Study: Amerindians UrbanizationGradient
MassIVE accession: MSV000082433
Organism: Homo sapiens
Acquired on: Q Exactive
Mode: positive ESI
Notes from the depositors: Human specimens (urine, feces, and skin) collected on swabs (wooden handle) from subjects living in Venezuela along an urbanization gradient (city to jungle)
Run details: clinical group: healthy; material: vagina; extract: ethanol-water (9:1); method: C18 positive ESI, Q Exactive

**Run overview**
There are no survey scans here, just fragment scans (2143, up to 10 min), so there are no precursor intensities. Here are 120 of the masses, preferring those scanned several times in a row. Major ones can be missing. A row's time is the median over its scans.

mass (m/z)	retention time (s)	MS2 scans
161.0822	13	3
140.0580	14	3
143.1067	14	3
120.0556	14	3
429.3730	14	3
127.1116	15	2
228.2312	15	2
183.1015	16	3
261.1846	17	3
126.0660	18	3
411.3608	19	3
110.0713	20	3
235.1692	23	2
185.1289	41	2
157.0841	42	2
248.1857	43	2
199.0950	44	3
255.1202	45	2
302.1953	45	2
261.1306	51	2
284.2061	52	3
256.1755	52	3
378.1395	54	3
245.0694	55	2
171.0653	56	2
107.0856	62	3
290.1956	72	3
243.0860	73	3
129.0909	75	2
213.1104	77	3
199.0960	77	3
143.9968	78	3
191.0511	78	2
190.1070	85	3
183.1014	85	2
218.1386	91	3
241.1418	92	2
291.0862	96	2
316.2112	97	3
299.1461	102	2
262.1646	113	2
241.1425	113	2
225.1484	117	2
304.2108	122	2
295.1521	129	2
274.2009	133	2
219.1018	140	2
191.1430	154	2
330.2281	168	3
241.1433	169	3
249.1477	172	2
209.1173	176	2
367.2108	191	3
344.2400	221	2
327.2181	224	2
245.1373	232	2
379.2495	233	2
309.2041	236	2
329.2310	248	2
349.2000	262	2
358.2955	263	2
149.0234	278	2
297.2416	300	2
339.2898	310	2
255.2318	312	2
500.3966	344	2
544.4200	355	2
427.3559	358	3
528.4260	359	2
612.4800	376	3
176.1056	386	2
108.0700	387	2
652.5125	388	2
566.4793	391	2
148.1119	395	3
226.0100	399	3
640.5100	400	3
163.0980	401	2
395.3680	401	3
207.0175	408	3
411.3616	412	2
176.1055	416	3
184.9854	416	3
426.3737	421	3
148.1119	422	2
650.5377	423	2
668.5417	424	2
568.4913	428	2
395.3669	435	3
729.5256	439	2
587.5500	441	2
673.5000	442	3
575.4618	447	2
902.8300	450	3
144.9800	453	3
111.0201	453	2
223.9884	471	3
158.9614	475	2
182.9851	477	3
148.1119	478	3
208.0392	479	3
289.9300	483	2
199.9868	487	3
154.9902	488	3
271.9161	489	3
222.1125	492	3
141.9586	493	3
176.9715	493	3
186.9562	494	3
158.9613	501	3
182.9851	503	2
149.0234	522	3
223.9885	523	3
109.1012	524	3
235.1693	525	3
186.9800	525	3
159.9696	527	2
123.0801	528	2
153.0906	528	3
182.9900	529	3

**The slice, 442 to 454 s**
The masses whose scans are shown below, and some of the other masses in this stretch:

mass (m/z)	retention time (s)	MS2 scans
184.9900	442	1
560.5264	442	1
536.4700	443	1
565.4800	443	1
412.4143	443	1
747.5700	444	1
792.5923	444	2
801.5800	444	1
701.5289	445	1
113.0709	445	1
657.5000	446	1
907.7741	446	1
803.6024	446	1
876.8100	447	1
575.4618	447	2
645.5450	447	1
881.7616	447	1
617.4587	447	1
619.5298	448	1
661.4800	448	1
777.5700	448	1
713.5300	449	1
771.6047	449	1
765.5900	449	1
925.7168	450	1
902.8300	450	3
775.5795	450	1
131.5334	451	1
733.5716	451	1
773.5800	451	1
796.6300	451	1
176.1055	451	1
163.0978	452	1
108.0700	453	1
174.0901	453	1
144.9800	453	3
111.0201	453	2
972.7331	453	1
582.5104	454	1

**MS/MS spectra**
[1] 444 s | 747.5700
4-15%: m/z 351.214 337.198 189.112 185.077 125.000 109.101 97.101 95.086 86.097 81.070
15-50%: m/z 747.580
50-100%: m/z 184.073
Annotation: Low-mass fragments fit 109.101 C8H13+, 95.086 C7H11+, 86.097 C5H12N+, 81.070 C6H9+.

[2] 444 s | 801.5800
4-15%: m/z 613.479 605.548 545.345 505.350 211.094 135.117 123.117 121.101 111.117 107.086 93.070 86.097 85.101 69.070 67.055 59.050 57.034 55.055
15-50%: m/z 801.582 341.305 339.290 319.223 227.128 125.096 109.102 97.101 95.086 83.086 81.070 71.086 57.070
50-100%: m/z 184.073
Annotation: Low-mass fragments fit 123.117 C9H15+, 109.102 C8H13+, 107.086 C8H11+, 97.101 C7H13+, 95.086 C7H11+, 93.070 C7H9+, 85.101 C6H13+, 83.086 C6H11+, 81.070 C6H9+, 71.086 C5H11+, 69.070 C5H9+, 67.055 C5H7+, 59.050 C3H7O+, 57.070 C4H9+, 57.034 C3H5O+.

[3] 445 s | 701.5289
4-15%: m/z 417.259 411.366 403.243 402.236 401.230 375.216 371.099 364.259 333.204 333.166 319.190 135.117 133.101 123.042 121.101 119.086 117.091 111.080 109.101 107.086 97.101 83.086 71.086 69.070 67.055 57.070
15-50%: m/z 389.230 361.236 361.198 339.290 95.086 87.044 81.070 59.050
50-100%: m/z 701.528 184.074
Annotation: Low-mass fragments fit 119.086 C9H11+, 117.091 C6H13O2+, 109.101 C8H13+, 107.086 C8H11+, 97.101 C7H13+, 95.086 C7H11+, 87.044 C4H7O2+, 83.086 C6H11+, 81.070 C6H9+, 71.086 C5H11+, 69.070 C5H9+, 67.055 C5H7+, 59.050 C3H7O+, 57.070 C4H9+.

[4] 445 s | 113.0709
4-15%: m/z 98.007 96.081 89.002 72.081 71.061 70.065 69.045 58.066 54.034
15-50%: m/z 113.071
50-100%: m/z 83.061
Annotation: Composition C5H9N2O+; not identified further. Confidence 1.00.
Assigned peaks:
113.071 C5H9N2O+ (precursor)
83.061 C4H7N2+ loss of CH2O
71.061 C3H7N2+ loss of C2H2O
70.065 C4H8N+ loss of HNCO
69.045 C3H5N2+ loss of C2H4O
58.066 C3H8N+ loss of C2HNO
54.034 C3H4N+ loss of C2H5NO
Chance of each structure for C5H8N2O [M+H]+:
2H-pyrimidin-1-ylmethanol, OCN1C=CC=NC1: 24%
N#CCCN1COC1 (in silico): 3%
not listed: 73%

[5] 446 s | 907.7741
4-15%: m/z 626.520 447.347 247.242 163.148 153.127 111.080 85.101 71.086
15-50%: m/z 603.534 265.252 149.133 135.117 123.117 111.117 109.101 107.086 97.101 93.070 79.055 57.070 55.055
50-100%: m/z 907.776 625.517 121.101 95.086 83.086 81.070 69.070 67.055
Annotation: Probably CAR 20:1, C27H51NO4, as [2M+H]+. Another ion of the same compound would help confirm this. Confidence 0.85.
Assigned peaks:
907.776 C54H103N2O8+ (precursor)
625.517 C36H69N2O6+
447.347 C28H47O4+
265.252 C18H33O+
247.242 C18H31+
163.148 C12H19+
153.127 C10H17O+
149.133 C11H17+
123.117 C9H15+
111.117 C8H15+
111.080 C7H11O+
109.101 C8H13+
107.086 C8H11+
97.101 C7H13+
95.086 C7H11+
93.070 C7H9+
85.101 C6H13+
83.086 C6H11+
81.070 C6H9+
79.055 C6H7+
71.086 C5H11+
69.070 C5H9+
67.055 C5H7+
57.070 C4H9+
55.055 C4H7+

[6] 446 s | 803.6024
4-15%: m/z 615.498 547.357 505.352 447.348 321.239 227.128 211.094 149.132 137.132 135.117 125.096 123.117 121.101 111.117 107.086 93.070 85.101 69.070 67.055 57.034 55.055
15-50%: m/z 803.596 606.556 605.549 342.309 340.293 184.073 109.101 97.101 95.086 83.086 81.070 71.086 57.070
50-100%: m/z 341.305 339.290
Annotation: Low-mass fragments fit 123.117 C9H15+, 111.117 C8H15+, 109.101 C8H13+, 107.086 C8H11+, 97.101 C7H13+, 95.086 C7H11+, 93.070 C7H9+, 85.101 C6H13+, 83.086 C6H11+, 81.070 C6H9+, 71.086 C5H11+, 69.070 C5H9+, 67.055 C5H7+, 57.070 C4H9+, 57.034 C3H5O+, 55.055 C4H7+.

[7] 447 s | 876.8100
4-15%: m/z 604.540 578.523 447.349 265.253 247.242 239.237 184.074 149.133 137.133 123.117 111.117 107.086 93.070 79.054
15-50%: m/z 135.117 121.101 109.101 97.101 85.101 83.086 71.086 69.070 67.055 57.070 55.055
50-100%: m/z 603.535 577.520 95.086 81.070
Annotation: Low-mass fragments fit 149.133 C11H17+, 137.133 C10H17+, 123.117 C9H15+, 111.117 C8H15+, 109.101 C8H13+, 107.086 C8H11+, 97.101 C7H13+, 95.086 C7H11+, 93.070 C7H9+, 85.101 C6H13+, 83.086 C6H11+, 81.070 C6H9+, 79.054 C6H7+, 71.086 C5H11+, 69.070 C5H9+, 67.055 C5H7+, 57.070 C4H9+, 55.055 C4H7+.

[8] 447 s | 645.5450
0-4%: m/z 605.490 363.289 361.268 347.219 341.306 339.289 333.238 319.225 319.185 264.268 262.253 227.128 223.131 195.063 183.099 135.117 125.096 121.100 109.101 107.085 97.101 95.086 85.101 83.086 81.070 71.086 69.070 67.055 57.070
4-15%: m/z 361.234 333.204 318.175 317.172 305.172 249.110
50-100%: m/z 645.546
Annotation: Low-mass fragments fit 109.101 C8H13+, 107.085 C8H11+, 97.101 C7H13+, 95.086 C7H11+, 85.101 C6H13+, 83.086 C6H11+, 81.070 C6H9+, 71.086 C5H11+, 69.070 C5H9+, 67.055 C5H7+, 57.070 C4H9+.

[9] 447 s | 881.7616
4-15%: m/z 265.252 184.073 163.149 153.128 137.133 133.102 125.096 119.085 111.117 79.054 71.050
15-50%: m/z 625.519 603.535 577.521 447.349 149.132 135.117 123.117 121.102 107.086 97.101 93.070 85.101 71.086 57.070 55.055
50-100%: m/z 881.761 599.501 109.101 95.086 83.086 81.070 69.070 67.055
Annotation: Ion C55H102NaO6+, likely [M+Na]+ of C55H102O6; structure open. Confidence 0.89. Class: Glycerolipids.
Assigned peaks:
881.761 C55H102NaO6+ (precursor)
625.519 C39H70NaO4+
447.349 C28H47O4+
265.252 C18H33O+
163.149 C12H19+
153.128 C10H17O+
149.132 C11H17+
137.133 C10H17+
123.117 C9H15+
119.085 C9H11+
111.117 C8H15+
109.101 C8H13+
107.086 C8H11+
97.101 C7H13+
95.086 C7H11+
93.070 C7H9+
85.101 C6H13+
83.086 C6H11+
81.070 C6H9+
79.054 C6H7+
71.086 C5H11+
71.050 C4H7O+
69.070 C5H9+
67.055 C5H7+
57.070 C4H9+
55.055 C4H7+

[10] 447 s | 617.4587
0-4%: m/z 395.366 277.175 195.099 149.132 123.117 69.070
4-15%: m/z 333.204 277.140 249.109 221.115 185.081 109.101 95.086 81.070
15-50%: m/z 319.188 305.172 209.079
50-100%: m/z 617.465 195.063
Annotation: Low-mass fragments fit 109.101 C8H13+, 95.086 C7H11+, 81.070 C6H9+.

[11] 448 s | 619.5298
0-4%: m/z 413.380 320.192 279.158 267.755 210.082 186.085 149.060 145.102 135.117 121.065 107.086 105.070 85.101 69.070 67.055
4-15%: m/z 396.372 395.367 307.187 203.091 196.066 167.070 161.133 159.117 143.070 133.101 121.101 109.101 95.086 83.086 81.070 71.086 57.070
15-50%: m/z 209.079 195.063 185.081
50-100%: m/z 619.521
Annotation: Low-mass fragments fit 161.133 C12H17+, 159.117 C12H15+, 145.102 C11H13+, 109.101 C8H13+, 107.086 C8H11+, 105.070 C8H9+, 95.086 C7H11+, 85.101 C6H13+, 83.086 C6H11+, 81.070 C6H9+, 71.086 C5H11+, 69.070 C5H9+, 67.055 C5H7+, 57.070 C4H9+.

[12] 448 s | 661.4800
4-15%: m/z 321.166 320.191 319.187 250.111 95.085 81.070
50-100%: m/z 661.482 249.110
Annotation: Ranked ion formulas (unconfirmed): C38H65N2O7+ 0.14. Low-mass fragments fit 95.085 C7H11+, 81.070 C6H9+.

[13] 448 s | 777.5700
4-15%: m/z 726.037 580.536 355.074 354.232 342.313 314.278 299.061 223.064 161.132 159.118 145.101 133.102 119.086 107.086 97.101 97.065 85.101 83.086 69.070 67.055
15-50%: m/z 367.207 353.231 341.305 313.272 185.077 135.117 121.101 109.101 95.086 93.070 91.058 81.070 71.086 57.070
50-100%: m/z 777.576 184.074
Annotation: Low-mass fragments fit 161.132 C12H17+, 159.118 C12H15+, 145.101 C11H13+, 119.086 C9H11+, 109.101 C8H13+, 107.086 C8H11+, 97.101 C7H13+, 95.086 C7H11+, 93.070 C7H9+, 85.101 C6H13+, 83.086 C6H11+, 81.070 C6H9+, 71.086 C5H11+, 69.070 C5H9+, 67.055 C5H7+, 57.070 C4H9+.

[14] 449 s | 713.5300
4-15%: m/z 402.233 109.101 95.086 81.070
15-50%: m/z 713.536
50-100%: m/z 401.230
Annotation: Ranked ion formulas (unconfirmed): C39H73N2O9+ 0.19. Low-mass fragments fit 109.101 C8H13+, 95.086 C7H11+.

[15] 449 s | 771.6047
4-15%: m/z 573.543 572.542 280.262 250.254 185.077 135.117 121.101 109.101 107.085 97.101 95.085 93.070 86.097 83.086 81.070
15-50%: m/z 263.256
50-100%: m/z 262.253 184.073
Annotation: Probably PE-Cer 41:3;O3, C43H83N2O7P, as [M+H]+. Confidence 0.79.
Assigned peaks:
572.542 C38H70NO2+ loss of C5H14NO5P
280.262 C18H34NO+
262.253 C18H32N+
250.254 C17H32N+
184.073 C5H15NO4P+
109.101 C8H13+
107.085 C8H11+
97.101 C7H13+
95.085 C7H11+
93.070 C7H9+
86.097 C5H12N+
83.086 C6H11+
81.070 C6H9+

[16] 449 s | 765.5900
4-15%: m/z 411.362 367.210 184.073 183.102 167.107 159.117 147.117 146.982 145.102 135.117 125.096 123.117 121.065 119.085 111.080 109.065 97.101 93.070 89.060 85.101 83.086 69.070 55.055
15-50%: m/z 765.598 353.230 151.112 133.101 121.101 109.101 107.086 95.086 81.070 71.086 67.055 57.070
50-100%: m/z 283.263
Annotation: Low-mass fragments fit 159.117 C12H15+, 147.117 C11H15+, 123.117 C9H15+, 119.085 C9H11+, 109.101 C8H13+, 109.065 C7H9O+, 107.086 C8H11+, 97.101 C7H13+, 95.086 C7H11+, 93.070 C7H9+, 89.060 C4H9O2+, 85.101 C6H13+, 83.086 C6H11+, 81.070 C6H9+, 71.086 C5H11+, 69.070 C5H9+, 67.055 C5H7+, 57.070 C4H9+, 55.055 C4H7+.

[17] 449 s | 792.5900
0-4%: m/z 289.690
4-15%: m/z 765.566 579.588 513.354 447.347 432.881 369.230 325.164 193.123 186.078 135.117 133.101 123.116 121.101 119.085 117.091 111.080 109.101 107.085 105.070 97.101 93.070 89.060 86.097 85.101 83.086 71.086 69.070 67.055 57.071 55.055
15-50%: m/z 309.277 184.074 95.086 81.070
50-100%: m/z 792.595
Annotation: Ion C46H83NO7P+, likely [M+H]+ of C46H82NO7P; structure open. This scan alone may not settle the call. Confidence 0.78.
Assigned peaks:
792.595 C46H83NO7P+ (precursor)
765.566 C44H80NO7P+•
579.588 C42H75+
447.347 C28H47O4+
369.230 C23H31NO3+•
309.277 C20H37O2+
193.123 C12H17O2+
184.074 C5H15NO4P+
123.116 C9H15+
119.085 C9H11+
117.091 C6H13O2+
111.080 C7H11O+
109.101 C8H13+
107.085 C8H11+
105.070 C8H9+
97.101 C7H13+
95.086 C7H11+
93.070 C7H9+
86.097 C5H12N+
85.101 C6H13+
83.086 C6H11+
81.070 C6H9+
71.086 C5H11+
69.070 C5H9+
67.055 C5H7+
57.071 C4H9+
55.055 C4H7+

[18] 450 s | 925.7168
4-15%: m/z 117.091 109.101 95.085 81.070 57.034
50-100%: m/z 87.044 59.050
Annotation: Low-mass fragments fit 87.044 C4H7O2+, 81.070 C6H9+, 59.050 C3H7O+, 57.034 C3H5O+.

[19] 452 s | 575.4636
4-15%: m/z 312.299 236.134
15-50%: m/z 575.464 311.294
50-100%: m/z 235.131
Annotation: Ion formula probably C34H64NaO5+. Another ion of the same compound would help confirm this. Confidence 0.60.
Assigned peaks:
575.464 C34H64NaO5+ (precursor)
311.294 C20H39O2+
235.131 C12H20NaO3+

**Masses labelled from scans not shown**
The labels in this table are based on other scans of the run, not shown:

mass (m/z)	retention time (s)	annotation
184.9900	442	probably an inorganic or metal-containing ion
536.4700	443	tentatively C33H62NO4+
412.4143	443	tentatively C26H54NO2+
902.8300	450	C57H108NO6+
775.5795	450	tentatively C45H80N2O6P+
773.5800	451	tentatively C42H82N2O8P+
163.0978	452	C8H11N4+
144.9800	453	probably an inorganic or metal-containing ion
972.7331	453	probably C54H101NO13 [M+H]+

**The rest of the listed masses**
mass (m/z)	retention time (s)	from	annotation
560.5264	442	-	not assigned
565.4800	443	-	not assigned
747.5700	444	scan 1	not assigned
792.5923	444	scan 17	probably C46H82NO7P [M+H]+
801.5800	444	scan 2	not assigned
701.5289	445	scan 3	not assigned
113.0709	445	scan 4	C5H9N2O+
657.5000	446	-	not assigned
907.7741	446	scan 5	likely CAR 20:1, C27H51NO4 [2M+H]+
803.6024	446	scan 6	not assigned
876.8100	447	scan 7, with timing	probably [M+NH4]+ of the molecule that gives 881.7616 (C55H102O6)
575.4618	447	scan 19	tentatively C34H64NaO5+
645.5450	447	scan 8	not assigned
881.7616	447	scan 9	probably C55H102O6 [M+Na]+
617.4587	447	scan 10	not assigned
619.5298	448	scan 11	not assigned
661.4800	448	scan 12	not assigned
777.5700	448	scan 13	not assigned
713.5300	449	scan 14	not assigned
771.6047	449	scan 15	likely PE-Cer 41:3;O3, C43H83N2O7P [M+H]+
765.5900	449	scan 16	not assigned
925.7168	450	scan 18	not assigned
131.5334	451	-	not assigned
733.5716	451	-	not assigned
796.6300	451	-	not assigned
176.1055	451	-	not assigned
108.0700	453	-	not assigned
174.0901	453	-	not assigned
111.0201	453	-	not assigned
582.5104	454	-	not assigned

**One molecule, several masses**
- At 447 s, 2 masses probably come from one molecule, C55H102O6: 881.7616 [M+Na]+ and 876.8100 [M+NH4]+.